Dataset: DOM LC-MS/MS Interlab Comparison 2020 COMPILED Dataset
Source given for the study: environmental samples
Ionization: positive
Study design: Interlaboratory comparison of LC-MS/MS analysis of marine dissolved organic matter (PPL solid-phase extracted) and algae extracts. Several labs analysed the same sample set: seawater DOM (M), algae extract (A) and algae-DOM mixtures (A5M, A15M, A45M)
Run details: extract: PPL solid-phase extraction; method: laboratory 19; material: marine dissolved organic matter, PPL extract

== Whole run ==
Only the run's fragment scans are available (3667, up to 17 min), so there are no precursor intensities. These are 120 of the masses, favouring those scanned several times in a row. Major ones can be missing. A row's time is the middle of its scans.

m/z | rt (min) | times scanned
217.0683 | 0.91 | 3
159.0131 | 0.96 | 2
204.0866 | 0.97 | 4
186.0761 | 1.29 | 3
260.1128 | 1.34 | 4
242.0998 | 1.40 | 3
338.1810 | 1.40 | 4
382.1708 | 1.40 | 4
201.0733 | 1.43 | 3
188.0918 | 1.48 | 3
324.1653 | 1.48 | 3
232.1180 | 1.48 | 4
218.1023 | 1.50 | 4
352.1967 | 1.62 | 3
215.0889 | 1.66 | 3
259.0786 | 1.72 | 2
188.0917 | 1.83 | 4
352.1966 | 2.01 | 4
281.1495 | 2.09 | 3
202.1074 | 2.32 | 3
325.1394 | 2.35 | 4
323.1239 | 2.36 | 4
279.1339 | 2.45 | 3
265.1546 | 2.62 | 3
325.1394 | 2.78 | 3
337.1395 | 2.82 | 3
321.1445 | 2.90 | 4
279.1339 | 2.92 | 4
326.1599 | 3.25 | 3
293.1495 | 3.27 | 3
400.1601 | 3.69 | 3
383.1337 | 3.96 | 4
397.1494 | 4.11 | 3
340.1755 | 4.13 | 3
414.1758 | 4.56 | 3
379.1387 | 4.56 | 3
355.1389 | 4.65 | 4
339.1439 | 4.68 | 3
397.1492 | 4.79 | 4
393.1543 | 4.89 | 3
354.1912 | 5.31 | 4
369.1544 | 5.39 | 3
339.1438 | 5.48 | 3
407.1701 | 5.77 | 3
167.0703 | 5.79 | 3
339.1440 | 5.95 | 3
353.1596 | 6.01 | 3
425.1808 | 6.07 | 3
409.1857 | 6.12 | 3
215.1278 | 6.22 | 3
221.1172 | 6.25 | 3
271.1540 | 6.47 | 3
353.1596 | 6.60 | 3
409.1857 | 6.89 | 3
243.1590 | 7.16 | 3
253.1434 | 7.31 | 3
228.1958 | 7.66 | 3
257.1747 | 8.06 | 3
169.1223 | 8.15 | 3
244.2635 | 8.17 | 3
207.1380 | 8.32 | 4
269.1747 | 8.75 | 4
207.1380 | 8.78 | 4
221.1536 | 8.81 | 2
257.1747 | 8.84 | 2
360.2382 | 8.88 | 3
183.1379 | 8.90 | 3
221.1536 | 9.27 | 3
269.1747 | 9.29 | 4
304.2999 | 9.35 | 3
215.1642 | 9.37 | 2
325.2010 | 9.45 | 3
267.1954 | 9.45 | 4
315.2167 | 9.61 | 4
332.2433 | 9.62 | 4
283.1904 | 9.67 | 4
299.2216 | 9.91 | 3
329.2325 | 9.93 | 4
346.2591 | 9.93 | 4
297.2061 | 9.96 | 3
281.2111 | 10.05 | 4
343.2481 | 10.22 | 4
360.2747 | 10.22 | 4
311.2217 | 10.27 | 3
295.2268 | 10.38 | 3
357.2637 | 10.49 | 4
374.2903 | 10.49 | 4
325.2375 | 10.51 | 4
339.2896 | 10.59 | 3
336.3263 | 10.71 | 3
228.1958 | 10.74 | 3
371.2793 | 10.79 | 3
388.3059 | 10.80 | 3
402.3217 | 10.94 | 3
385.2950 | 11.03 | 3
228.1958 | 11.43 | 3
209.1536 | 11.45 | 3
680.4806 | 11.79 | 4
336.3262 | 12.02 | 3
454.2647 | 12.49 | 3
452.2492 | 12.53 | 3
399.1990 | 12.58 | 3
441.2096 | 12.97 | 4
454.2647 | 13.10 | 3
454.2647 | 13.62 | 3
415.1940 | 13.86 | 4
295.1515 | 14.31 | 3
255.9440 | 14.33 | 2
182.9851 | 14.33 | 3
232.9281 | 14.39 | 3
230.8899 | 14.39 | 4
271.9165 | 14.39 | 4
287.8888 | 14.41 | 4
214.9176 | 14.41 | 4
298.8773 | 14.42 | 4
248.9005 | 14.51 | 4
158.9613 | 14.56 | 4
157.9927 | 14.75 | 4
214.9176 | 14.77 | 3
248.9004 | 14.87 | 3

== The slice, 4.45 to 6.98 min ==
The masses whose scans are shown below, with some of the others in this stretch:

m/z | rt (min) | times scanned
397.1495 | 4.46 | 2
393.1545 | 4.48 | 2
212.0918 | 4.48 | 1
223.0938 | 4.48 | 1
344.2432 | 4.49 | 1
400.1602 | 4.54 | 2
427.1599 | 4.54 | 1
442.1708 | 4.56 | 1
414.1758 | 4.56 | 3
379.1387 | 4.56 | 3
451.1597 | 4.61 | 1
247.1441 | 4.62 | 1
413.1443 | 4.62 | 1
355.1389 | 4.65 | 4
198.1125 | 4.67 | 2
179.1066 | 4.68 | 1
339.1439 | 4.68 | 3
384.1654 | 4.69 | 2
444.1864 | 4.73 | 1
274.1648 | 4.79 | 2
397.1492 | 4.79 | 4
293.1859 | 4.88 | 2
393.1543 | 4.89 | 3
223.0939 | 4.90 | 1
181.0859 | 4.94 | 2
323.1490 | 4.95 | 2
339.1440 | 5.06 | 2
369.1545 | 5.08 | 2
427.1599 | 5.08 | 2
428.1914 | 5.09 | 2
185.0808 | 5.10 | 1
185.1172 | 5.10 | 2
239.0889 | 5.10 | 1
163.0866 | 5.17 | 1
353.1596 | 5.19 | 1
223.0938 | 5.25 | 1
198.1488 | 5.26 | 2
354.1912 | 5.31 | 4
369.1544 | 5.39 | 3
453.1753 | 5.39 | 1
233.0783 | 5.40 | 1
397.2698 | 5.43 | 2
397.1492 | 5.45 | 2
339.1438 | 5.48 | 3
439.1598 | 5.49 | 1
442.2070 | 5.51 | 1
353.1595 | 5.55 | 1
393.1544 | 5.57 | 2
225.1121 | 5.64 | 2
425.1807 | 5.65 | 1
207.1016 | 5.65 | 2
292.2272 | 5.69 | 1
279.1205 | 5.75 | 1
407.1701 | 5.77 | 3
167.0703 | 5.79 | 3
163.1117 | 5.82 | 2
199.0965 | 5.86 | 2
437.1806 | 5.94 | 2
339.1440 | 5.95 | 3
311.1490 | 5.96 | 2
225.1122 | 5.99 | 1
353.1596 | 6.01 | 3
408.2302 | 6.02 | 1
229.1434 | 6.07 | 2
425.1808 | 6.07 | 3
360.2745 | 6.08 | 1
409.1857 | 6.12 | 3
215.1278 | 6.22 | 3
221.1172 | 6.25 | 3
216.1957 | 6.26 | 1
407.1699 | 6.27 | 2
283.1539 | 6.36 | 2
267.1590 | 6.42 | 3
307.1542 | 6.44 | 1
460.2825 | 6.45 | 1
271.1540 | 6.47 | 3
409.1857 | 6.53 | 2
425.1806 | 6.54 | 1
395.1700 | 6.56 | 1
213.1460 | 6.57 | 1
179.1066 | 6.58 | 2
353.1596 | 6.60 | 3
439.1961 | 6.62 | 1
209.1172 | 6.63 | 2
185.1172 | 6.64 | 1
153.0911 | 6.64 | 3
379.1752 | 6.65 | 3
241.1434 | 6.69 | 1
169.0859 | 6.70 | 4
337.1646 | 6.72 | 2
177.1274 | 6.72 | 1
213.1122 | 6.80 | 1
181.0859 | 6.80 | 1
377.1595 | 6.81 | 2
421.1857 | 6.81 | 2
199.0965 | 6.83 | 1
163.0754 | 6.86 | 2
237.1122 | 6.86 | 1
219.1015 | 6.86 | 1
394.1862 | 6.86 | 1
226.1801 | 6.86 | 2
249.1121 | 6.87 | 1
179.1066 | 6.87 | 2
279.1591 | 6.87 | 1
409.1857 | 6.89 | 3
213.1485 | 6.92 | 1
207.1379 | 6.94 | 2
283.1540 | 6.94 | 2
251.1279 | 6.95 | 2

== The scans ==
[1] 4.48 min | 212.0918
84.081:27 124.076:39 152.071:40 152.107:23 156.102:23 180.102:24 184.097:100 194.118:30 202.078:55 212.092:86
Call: Composition C10H14NO4+; not identified further. Estimated probability 0.97.
Peaks:
  84.081 C5H10N+
  124.076 C7H10NO+ loss of C3H4O3
  152.071 C8H10NO2+ loss of C2H4O2
  156.102 C8H14NO2+ loss of C2O2
  184.097 C9H14NO3+ loss of CO
  212.092 precursor

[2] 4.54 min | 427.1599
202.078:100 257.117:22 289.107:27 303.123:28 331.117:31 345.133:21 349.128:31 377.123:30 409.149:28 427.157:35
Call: Composition C20H27O10+; not identified further. Estimated probability 0.97.
Peaks:
  257.117 C16H17O3+
  289.107 C16H17O5+
  303.123 C17H19O5+
  331.117 C18H19O6+
  345.133 C19H21O6+
  349.128 C18H21O7+ loss of C2H6O3
  377.123 C19H21O8+
  409.149 C20H25O9+ loss of H2O
  427.157 precursor

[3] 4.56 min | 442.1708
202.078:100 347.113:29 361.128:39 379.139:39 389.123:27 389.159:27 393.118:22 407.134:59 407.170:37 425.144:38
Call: Composition C20H28NO10+; not identified further. Estimated probability 0.99.
Peaks:
  347.113 C18H19O7+
  361.128 C19H21O7+
  379.139 C19H23O8+ loss of CH5NO2
  389.123 C20H21O8+ loss of 2 H2O + NH3
  393.118 C19H21O9+
  407.134 C20H23O9+ loss of H2O + NH3
  425.144 C20H25O10+ loss of NH3

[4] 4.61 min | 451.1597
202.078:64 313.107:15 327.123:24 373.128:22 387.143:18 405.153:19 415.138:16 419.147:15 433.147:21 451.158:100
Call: Composition C22H27O10+; not identified further. Estimated probability 0.91.
Peaks:
  313.107 C18H17O5+
  327.123 C19H19O5+
  373.128 C20H21O7+ loss of C2H6O3
  387.143 C21H23O7+ loss of CH2O2 + H2O
  405.153 C21H25O8+ loss of CH2O2
  415.138 C22H23O8+ loss of 2 H2O
  451.158 precursor

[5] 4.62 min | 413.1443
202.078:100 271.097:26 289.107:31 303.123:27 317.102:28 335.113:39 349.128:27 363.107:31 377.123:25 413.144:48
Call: Likely formula C19H24O10 ([M+H]+, ion C19H25O10+). Estimated probability 0.74.
Peaks:
  271.097 C16H15O4+
  289.107 C16H17O5+
  303.123 C17H19O5+
  317.102 C17H17O6+
  335.113 C17H19O7+ loss of C2H6O3
  349.128 C18H21O7+ loss of CH2O2 + H2O
  363.107 C18H19O8+
  377.123 C19H21O8+ loss of 2 H2O
  413.144 precursor

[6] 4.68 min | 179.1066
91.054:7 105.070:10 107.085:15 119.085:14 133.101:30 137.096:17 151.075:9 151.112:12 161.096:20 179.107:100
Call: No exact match. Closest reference: Dihydrojasmonic Acid, CCCCCC1C(=O)CCC1CC(=O)O ([M+H-2H2O]+ 177.1274), shifted by +1.9793 (+O -CH2). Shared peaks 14, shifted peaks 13. That gives C11H15O2+. The formula is firmer than the structure.
Peaks:
  91.054 C7H7+ loss of C4H8O2
  105.070 C8H9+ loss of C3H6O2
  107.085 C8H11+ loss of C3H4O2
  119.085 C9H11+ loss of C2H4O2
  133.101 C10H13+ loss of CH2O2
  137.096 C9H13O+ loss of C2H2O
  151.075 C9H11O2+ loss of C2H4
  151.112 C10H15O+ loss of CO
  161.096 C11H13O+ loss of H2O
  179.107 precursor

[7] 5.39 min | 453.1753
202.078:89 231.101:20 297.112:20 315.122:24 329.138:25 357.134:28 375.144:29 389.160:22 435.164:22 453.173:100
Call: Composition C22H29O10+; not identified further. Estimated probability 0.93.
Peaks:
  231.101 C14H15O3+
  315.122 C18H19O5+
  329.138 C19H21O5+
  357.134 C20H21O6+
  375.144 C20H23O7+ loss of C2H6O3
  389.160 C21H25O7+ loss of CH2O2 + H2O
  435.164 C22H27O9+ loss of H2O
  453.173 precursor

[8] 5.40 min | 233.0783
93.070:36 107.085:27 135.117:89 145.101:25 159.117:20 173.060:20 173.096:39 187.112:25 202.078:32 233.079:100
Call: Ion formula probably C11H14NaO4+.

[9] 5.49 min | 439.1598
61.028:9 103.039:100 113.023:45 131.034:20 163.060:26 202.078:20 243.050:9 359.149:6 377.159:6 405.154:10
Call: Ion formula probably C21H27O10+. Estimated probability 0.82.
Peaks:
  61.028 C2H5O2+
  103.039 C4H7O3+
  113.023 C5H5O3+
  131.034 C5H7O4+
  163.060 C6H11O5+
  243.050 C10H11O7+
  359.149 C20H23O6+ loss of CH4O4
  377.159 C20H25O7+ loss of CH2O3

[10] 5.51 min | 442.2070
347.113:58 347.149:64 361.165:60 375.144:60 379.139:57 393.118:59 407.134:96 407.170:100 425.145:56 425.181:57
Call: Likely formula C21H28O9 ([M+NH4]+, ion C21H32NO9+). Estimated probability 0.97.
Peaks:
  347.113 C18H19O7+
  347.149 C19H23O6+
  361.165 C20H25O6+
  375.144 C20H23O7+
  379.139 C19H23O8+
  407.170 C21H27O8+ loss of H2O + NH3
  425.181 C21H29O9+ loss of NH3

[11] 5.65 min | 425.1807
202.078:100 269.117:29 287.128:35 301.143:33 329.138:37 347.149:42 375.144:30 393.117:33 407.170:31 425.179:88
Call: Likely formula C21H28O9 ([M+H]+, ion C21H29O9+). Estimated probability 0.89.
Peaks:
  287.128 C17H19O4+
  301.143 C18H21O4+
  329.138 C19H21O5+
  347.149 C19H23O6+ loss of C2H6O3
  375.144 C20H23O7+
  407.170 C21H27O8+ loss of H2O
  425.179 precursor

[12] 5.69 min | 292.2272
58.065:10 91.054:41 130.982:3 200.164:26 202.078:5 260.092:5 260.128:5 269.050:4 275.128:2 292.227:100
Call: Likely formula C18H30NO2 ([M]+, ion C18H30NO2+). Estimated probability 0.91.
Peaks:
  58.065 C3H8N+
  91.054 C7H7+
  200.164 C11H22NO2+ loss of C7H8
  292.227 precursor
Possible structures for C18H30NO2 [M]+ (probability):
  C[N+](C)(CCCCCCCCC(=O)O)Cc1ccccc1 (in silico), p=0.16
  other, p=0.84

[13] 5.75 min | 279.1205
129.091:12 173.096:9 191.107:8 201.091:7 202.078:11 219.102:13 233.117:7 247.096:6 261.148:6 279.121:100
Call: Composition C13H20NaO5+; not identified further. Another ion of the same compound would help confirm this. Estimated probability 0.96.
Peaks:
  129.091 C7H13O2+
  173.096 C12H13O+
  191.107 C12H15O2+
  201.091 C13H13O2+
  219.102 C13H15O3+
  279.121 precursor

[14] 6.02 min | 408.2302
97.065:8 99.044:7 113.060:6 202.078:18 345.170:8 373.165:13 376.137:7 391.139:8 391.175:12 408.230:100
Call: By mass alone: 113.060 C6H9O2+, 99.044 C5H7O2+, 97.065 C6H9O+.

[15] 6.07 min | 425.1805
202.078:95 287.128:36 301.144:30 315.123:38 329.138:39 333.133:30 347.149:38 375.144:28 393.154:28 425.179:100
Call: Likely formula C21H28O9 ([M+H]+, ion C21H29O9+). Estimated probability 0.88.
Peaks:
  287.128 C17H19O4+
  301.144 C18H21O4+
  315.123 C18H19O5+
  329.138 C19H21O5+
  333.133 C18H21O6+ loss of C3H8O3
  347.149 C19H23O6+ loss of C2H6O3
  375.144 C20H23O7+
  393.154 C20H25O8+ loss of CH4O
  425.179 precursor

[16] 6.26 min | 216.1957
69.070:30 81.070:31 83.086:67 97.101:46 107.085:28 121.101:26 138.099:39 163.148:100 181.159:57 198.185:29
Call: Level 3: related to the [M+H]+ ion of 12-Hydroxy lauric acid, O=C(O)CCCCCCCCCCCO, with +HN -O (-0.9840 Da). (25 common, 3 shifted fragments) That gives C12H25NO2 ([M+H]+). Suggests O replaced by NH (such as acid to amide). The scaffold is a hypothesis.
Peaks:
  69.070 C5H9+
  81.070 C6H9+
  83.086 C6H11+
  97.101 C7H13+
  107.085 C8H11+
  163.148 C12H19+ loss of 2 H2O + NH3
  181.159 C12H21O+ loss of H2O + NH3
  198.185 C12H24NO+ loss of H2O

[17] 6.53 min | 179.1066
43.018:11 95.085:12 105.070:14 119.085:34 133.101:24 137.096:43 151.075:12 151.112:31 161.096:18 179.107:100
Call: Composition C11H15O2+; not identified further. Estimated probability 1.00.
Peaks:
  43.018 C2H3O+
  95.085 C7H11+ loss of C4H4O2
  105.070 C8H9+ loss of C3H6O2
  119.085 C9H11+ loss of C2H4O2
  133.101 C10H13+ loss of CH2O2
  137.096 C9H13O+ loss of C2H2O
  151.075 C9H11O2+ loss of C2H4
  151.112 C10H15O+ loss of CO
  161.096 C11H13O+ loss of H2O
  179.107 precursor

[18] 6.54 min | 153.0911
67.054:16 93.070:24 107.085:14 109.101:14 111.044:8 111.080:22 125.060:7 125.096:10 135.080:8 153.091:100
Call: Composition C9H13O2+; not identified further. Estimated probability 1.00.
Peaks:
  67.054 C5H7+ loss of C4H6O2
  93.070 C7H9+ loss of C2H4O2
  107.085 C8H11+ loss of CH2O2
  109.101 C8H13+ loss of CO2
  111.044 C6H7O2+ loss of C3H6
  111.080 C7H11O+ loss of C2H2O
  125.060 C7H9O2+ loss of C2H4
  125.096 C8H13O+ loss of CO
  135.080 C9H11O+ loss of H2O
  153.091 precursor

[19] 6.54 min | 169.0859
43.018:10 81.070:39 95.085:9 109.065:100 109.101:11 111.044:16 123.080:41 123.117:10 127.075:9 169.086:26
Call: Composition C9H13O3+; not identified further. Estimated probability 1.00.
Peaks:
  43.018 C2H3O+
  81.070 C6H9+ loss of C3H4O3
  95.085 C7H11+ loss of C2H2O3
  109.065 C7H9O+ loss of C2H4O2
  111.044 C6H7O2+ loss of C3H6O
  127.075 C7H11O2+ loss of C2H2O
  169.086 precursor

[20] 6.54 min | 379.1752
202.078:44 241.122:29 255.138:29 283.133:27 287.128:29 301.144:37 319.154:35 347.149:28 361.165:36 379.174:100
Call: Likely formula C20H26O7 ([M+H]+, ion C20H27O7+). Estimated probability 0.84.
Peaks:
  241.122 C16H17O2+
  255.138 C17H19O2+
  283.133 C18H19O3+
  287.128 C17H19O4+ loss of C3H8O3
  301.144 C18H21O4+ loss of C2H6O3
  319.154 C18H23O5+ loss of C2H4O2
  347.149 C19H23O6+ loss of CH4O
  361.165 C20H25O6+ loss of H2O
  379.174 precursor

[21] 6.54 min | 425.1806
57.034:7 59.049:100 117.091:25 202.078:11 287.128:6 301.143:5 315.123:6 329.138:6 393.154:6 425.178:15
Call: Likely formula C21H28O9 ([M+H]+, ion C21H29O9+). Estimated probability 0.86.
Peaks:
  57.034 C3H5O+
  59.049 C3H7O+
  117.091 C6H13O2+
  287.128 C17H19O4+
  301.143 C18H21O4+
  315.123 C18H19O5+
  329.138 C19H21O5+
  393.154 C20H25O8+ loss of CH4O
  425.178 precursor

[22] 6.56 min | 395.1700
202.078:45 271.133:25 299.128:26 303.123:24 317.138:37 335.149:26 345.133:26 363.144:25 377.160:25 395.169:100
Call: Likely formula C20H26O8 ([M+H]+, ion C20H27O8+). Estimated probability 0.92.
Peaks:
  271.133 C17H19O3+
  299.128 C18H19O4+
  303.123 C17H19O5+ loss of C3H8O3
  317.138 C18H21O5+ loss of C2H6O3
  335.149 C18H23O6+ loss of C2H4O2
  345.133 C19H21O6+
  363.144 C19H23O7+ loss of CH4O
  377.160 C20H25O7+ loss of H2O
  395.169 precursor

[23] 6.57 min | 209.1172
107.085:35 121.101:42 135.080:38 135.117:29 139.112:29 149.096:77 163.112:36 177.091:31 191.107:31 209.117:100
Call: Composition C12H17O3+; not identified further. Estimated probability 1.00.
Peaks:
  107.085 C8H11+
  135.080 C9H11O+ loss of C3H6O2
  135.117 C10H15+ loss of C2H2O3
  139.112 C9H15O+ loss of C3H2O2
  149.096 C10H13O+ loss of C2H4O2
  163.112 C11H15O+ loss of CH2O2
  177.091 C11H13O2+ loss of CH4O
  191.107 C12H15O2+ loss of H2O
  209.117 precursor

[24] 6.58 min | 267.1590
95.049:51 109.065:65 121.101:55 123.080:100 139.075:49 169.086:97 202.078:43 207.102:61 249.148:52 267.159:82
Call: Composition C15H23O4+; not identified further. Estimated probability 1.00.
Peaks:
  95.049 C6H7O+
  109.065 C7H9O+
  139.075 C8H11O2+
  169.086 C9H13O3+ loss of C6H10O
  207.102 C12H15O3+ loss of C3H8O
  249.148 C15H21O3+ loss of H2O
  267.159 precursor

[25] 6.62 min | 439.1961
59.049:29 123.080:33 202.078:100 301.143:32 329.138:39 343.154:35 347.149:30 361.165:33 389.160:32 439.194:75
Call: Likely formula C22H30O9 ([M+H]+, ion C22H31O9+). Estimated probability 0.77.
Peaks:
  59.049 C3H7O+
  301.143 C18H21O4+
  329.138 C19H21O5+
  343.154 C20H23O5+
  347.149 C19H23O6+ loss of C3H8O3
  361.165 C20H25O6+ loss of C2H6O3
  389.160 C21H25O7+
  439.194 precursor

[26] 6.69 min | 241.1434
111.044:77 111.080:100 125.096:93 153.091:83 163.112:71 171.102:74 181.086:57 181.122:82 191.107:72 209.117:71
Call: Composition C13H21O4+; not identified further. This scan alone may not settle the call. Estimated probability 0.97.
Peaks:
  111.044 C6H7O2+
  111.080 C7H11O+
  125.096 C8H13O+
  153.091 C9H13O2+ loss of C4H8O2
  163.112 C11H15O+ loss of C2H6O3
  171.102 C9H15O3+ loss of C4H6O
  181.086 C10H13O3+ loss of C3H8O
  181.122 C11H17O2+ loss of C2H4O2
  191.107 C12H15O2+
  209.117 C12H17O3+ loss of CH4O
Possible structures for C13H20O4 [M+H]+ (probability):
  methyl 7-(3-hydroxy-5-oxocyclopenten-1-yl)heptanoate, COC(=O)CCCCCCC1=CC(O)CC1=O, p=0.08
  methyl 7-(2,5-dioxocyclopentyl)heptanoate, COC(=O)CCCCCCC1C(=O)CCC1=O, p=0.08
  methyl 7-(2-methyl-5-oxo-2H-furan-4-yl)heptanoate, COC(=O)CCCCCCC1=CC(C)OC1=O, p=0.03
  methyl 7-(4-hydroxy-5-oxocyclopenten-1-yl)heptanoate, COC(=O)CCCCCCC1=CCC(O)C1=O, p=0.03
  other, p=0.78

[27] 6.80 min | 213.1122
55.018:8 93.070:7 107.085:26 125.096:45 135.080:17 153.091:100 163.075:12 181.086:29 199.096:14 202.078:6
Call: Likely formula C11H16O4 ([M+H]+, ion C11H17O4+). Estimated probability 0.93.
Peaks:
  55.018 C3H3O+
  93.070 C7H9+
  107.085 C8H11+
  125.096 C8H13O+ loss of C3H4O3
  135.080 C9H11O+ loss of C2H6O3
  153.091 C9H13O2+ loss of C2H4O2
  163.075 C10H11O2+
  181.086 C10H13O3+ loss of CH4O
  199.096 C10H15O4+ loss of CH2

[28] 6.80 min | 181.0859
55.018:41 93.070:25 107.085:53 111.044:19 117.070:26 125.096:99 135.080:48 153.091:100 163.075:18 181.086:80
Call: Composition C10H13O3+; not identified further. Estimated probability 1.00.
Peaks:
  55.018 C3H3O+
  93.070 C7H9+ loss of C3H4O3
  107.085 C8H11+ loss of C2H2O3
  111.044 C6H7O2+ loss of C4H6O
  117.070 C9H9+ loss of CH2O2 + H2O
  125.096 C8H13O+ loss of C2O2
  135.080 C9H11O+ loss of CH2O2
  153.091 C9H13O2+ loss of CO
  163.075 C10H11O2+ loss of H2O
  181.086 precursor

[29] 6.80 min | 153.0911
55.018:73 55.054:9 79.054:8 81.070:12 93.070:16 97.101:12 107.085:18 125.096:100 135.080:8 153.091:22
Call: Composition C9H13O2+; not identified further. Estimated probability 1.00.
Peaks:
  55.018 C3H3O+ loss of C6H10O
  55.054 C4H7+ loss of C5H6O2
  79.054 C6H7+ loss of C3H6O2
  81.070 C6H9+ loss of C3H4O2
  93.070 C7H9+ loss of C2H4O2
  97.101 C7H13+ loss of C2O2
  107.085 C8H11+ loss of CH2O2
  125.096 C8H13O+ loss of CO
  135.080 C9H11O+ loss of H2O
  153.091 precursor

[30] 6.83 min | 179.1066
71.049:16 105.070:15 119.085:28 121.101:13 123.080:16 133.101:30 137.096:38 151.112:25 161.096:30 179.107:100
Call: Composition C11H15O2+; not identified further. Estimated probability 1.00. Class: Organooxygen compounds.
Peaks:
  71.049 C4H7O+
  105.070 C8H9+ loss of C3H6O2
  119.085 C9H11+ loss of C2H4O2
  133.101 C10H13+ loss of CH2O2
  137.096 C9H13O+ loss of C2H2O
  151.112 C10H15O+ loss of CO
  161.096 C11H13O+ loss of H2O
  179.107 precursor

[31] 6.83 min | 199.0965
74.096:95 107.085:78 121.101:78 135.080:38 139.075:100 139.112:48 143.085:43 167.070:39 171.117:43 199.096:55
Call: Composition C10H15O4+; not identified further. Estimated probability 1.00.
Peaks:
  107.085 C8H11+ loss of C2H4O4
  135.080 C9H11O+ loss of CH2O2 + H2O
  139.075 C8H11O2+ loss of C2H4O2
  167.070 C9H11O3+ loss of CH4O
  199.096 precursor
Possible structures for C10H14O4 [M+H]+ (probability):
  CC1C2OC3(C)CC(=O)C1CC3(O)O2, p=0.06
  CC12CCC(=O)OC1(C)OC(=O)CC2, p=0.05
  other, p=0.89

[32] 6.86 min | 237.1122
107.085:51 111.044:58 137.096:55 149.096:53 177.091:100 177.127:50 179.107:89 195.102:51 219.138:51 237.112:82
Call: Composition C13H17O4+; not identified further. Estimated probability 1.00.
Peaks:
  107.085 C8H11+
  111.044 C6H7O2+
  137.096 C9H13O+
  149.096 C10H13O+ loss of C3H4O3
  177.091 C11H13O2+ loss of C2H4O2
  179.107 C11H15O2+ loss of C2H2O2
  195.102 C11H15O3+ loss of C2H2O
  237.112 precursor

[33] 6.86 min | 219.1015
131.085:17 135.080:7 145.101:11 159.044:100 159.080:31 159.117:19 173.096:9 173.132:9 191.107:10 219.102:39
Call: Composition C13H15O3+; not identified further. Estimated probability 1.00.
Peaks:
  131.085 C10H11+ loss of C3H4O3
  135.080 C9H11O+ loss of C4H4O2
  145.101 C11H13+ loss of C2H2O3
  159.044 C10H7O2+ loss of C3H8O
  159.080 C11H11O+ loss of C2H4O2
  173.096 C12H13O+ loss of CH2O2
  191.107 C12H15O2+ loss of CO
  219.102 precursor

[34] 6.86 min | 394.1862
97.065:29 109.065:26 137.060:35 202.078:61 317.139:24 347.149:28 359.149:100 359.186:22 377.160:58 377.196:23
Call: Likely formula C20H24O7 ([M+NH4]+, ion C20H28NO7+). Estimated probability 0.91.
Peaks:
  97.065 C6H9O+
  109.065 C7H9O+
  137.060 C8H9O2+
  317.139 C18H21O5+ loss of C2H7NO2
  347.149 C19H23O6+ loss of CH5NO
  359.149 C20H23O6+ loss of H2O + NH3
  377.160 C20H25O7+ loss of NH3

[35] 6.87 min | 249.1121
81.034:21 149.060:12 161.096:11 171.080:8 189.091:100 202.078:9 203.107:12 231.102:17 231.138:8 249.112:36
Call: Composition C14H17O4+; not identified further. Estimated probability 1.00.
Peaks:
  81.034 C5H5O+
  149.060 C9H9O2+
  161.096 C11H13O+ loss of C3H4O3
  171.080 C12H11O+ loss of C2H6O3
  189.091 C12H13O2+ loss of C2H4O2
  203.107 C13H15O2+ loss of CH2O2
  231.102 C14H15O3+ loss of H2O
  249.112 precursor

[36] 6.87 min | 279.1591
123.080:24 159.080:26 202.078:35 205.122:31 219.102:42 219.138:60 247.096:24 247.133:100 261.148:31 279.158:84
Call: Composition C16H23O4+; not identified further. Estimated probability 1.00.
Peaks:
  159.080 C11H11O+
  205.122 C13H17O2+ loss of C3H6O2
  219.102 C13H15O3+ loss of C3H8O
  219.138 C14H19O2+ loss of C2H4O2
  247.133 C15H19O3+ loss of CH4O
  261.148 C16H21O3+ loss of H2O
  279.158 precursor

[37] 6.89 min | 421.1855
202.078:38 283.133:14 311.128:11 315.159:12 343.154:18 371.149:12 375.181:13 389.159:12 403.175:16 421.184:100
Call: Likely formula C22H28O8 ([M+H]+, ion C22H29O8+). Estimated probability 0.85.
Peaks:
  283.133 C18H19O3+
  311.128 C19H19O4+
  315.159 C19H23O4+
  343.154 C20H23O5+ loss of C2H6O3
  371.149 C21H23O6+
  375.181 C21H27O6+ loss of CH2O2
  389.159 C21H25O7+ loss of CH4O
  403.175 C22H27O7+ loss of H2O
  421.184 precursor

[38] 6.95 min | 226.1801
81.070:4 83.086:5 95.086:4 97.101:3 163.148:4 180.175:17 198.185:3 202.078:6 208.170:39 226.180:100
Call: Composition C13H24NO2+; not identified further. Estimated probability 0.99.
Peaks:
  81.070 C6H9+
  83.086 C6H11+
  95.086 C7H11+
  97.101 C7H13+
  163.148 C12H19+ loss of CH5NO2
  180.175 C12H22N+ loss of CH2O2
  198.185 C12H24NO+ loss of CO
  208.170 C13H22NO+ loss of H2O
  226.180 precursor

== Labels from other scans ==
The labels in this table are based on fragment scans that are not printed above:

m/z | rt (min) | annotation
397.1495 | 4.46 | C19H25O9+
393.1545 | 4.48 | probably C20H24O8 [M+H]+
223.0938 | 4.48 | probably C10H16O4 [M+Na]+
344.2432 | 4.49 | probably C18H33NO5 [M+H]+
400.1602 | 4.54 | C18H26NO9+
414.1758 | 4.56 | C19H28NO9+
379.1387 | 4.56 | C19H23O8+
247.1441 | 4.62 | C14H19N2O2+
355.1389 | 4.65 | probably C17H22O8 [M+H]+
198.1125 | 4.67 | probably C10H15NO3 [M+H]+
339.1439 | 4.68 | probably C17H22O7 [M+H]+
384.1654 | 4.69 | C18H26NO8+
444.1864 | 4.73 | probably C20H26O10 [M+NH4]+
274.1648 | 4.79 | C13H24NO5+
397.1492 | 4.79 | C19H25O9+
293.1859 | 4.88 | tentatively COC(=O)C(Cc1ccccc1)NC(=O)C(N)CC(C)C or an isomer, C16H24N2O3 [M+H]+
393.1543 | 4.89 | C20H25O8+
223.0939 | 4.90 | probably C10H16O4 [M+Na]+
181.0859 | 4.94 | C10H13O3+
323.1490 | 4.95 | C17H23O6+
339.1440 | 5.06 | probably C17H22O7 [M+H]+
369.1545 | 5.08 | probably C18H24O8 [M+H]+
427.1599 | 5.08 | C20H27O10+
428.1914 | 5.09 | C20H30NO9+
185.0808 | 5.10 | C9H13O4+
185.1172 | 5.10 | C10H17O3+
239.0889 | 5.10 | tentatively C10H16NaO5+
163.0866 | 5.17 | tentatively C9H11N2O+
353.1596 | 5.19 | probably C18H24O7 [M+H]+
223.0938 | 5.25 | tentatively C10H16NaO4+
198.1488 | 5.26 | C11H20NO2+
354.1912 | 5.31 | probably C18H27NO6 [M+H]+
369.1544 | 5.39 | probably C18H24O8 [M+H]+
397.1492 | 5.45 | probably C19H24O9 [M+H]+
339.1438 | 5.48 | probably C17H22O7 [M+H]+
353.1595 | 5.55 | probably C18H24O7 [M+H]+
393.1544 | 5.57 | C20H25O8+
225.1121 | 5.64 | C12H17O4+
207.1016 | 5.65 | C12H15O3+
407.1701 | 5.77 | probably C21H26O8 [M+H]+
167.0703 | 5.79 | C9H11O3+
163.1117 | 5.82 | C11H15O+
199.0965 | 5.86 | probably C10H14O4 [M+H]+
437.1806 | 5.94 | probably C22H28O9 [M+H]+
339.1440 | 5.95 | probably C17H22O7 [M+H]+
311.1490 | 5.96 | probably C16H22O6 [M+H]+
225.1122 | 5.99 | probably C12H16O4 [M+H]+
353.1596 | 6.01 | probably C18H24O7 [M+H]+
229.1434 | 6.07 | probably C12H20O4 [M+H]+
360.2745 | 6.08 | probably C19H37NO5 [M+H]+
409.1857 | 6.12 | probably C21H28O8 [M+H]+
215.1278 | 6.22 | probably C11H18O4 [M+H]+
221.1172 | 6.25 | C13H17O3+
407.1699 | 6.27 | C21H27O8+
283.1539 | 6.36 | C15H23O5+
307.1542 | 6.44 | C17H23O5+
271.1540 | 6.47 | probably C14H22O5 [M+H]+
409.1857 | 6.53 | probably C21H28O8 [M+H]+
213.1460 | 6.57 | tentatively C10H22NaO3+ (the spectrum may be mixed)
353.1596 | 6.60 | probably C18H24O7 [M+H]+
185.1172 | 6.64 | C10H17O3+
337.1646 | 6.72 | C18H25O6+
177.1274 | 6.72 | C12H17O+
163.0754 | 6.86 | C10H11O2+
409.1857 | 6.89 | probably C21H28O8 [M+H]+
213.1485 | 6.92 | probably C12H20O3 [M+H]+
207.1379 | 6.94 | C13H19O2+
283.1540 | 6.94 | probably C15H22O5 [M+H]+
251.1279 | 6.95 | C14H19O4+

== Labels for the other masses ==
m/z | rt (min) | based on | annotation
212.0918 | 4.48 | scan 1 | C10H14NO4+
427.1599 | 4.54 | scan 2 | C20H27O10+
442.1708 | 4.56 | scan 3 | C20H28NO10+
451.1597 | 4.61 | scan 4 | C22H27O10+
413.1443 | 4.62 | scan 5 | probably C19H24O10 [M+H]+
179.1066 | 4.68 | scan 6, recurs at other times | C11H15O2+ (perhaps background, or a peak's tail)
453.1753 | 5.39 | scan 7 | C22H29O10+
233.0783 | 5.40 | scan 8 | tentatively C11H14NaO4+
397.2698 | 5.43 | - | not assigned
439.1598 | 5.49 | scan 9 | tentatively C21H27O10+
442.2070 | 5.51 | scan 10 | probably C21H28O9 [M+NH4]+
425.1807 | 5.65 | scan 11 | probably C21H28O9 [M+H]+
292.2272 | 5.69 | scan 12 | probably C18H30NO2 [M]+
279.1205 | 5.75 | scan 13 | probably C13H20NaO5+
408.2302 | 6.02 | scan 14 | not assigned
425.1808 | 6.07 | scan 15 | probably C21H28O9 [M+H]+
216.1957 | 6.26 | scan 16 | probably C12H25NO2 [M+H]+
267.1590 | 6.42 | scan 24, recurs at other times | C15H23O4+ (perhaps background, or a peak's tail)
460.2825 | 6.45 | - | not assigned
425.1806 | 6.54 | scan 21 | probably C21H28O9 [M+H]+
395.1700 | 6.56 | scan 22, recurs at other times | probably C20H26O8 [M+H]+ (perhaps background, or a peak's tail)
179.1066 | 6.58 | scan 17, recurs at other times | C11H15O2+ (perhaps background, or a peak's tail)
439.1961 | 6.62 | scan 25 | probably C22H30O9 [M+H]+
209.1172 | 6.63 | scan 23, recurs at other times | C12H17O3+ (perhaps background, or a peak's tail)
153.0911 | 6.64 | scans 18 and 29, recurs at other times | C9H13O2+ (perhaps background, or a peak's tail)
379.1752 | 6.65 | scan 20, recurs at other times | probably C20H26O7 [M+H]+ (perhaps background, or a peak's tail)
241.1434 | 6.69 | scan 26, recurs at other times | probably C13H21O4+ (perhaps background, or a peak's tail)
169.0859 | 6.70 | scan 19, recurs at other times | C9H13O3+ (perhaps background, or a peak's tail)
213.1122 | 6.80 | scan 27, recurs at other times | probably C11H16O4 [M+H]+ (perhaps background, or a peak's tail)
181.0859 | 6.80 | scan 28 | C10H13O3+
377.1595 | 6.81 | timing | probably [M+H]+ of the molecule that gives 394.1862 (C20H24O7)
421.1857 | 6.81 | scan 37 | probably C22H28O8 [M+H]+
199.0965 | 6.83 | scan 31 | C10H15O4+
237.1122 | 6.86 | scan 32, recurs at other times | C13H17O4+ (perhaps background, or a peak's tail)
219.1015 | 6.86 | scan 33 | C13H15O3+
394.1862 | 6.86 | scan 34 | probably C20H24O7 [M+NH4]+
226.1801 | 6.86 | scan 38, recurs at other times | C13H24NO2+ (perhaps background, or a peak's tail)
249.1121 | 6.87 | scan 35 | C14H17O4+
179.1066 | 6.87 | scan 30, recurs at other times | C11H15O2+ (perhaps background, or a peak's tail)
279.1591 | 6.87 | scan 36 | C16H23O4+

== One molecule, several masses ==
- At 6.86 min, 2 masses probably come from one molecule, C20H24O7: 394.1862 [M+NH4]+ and 377.1595 [M+H]+.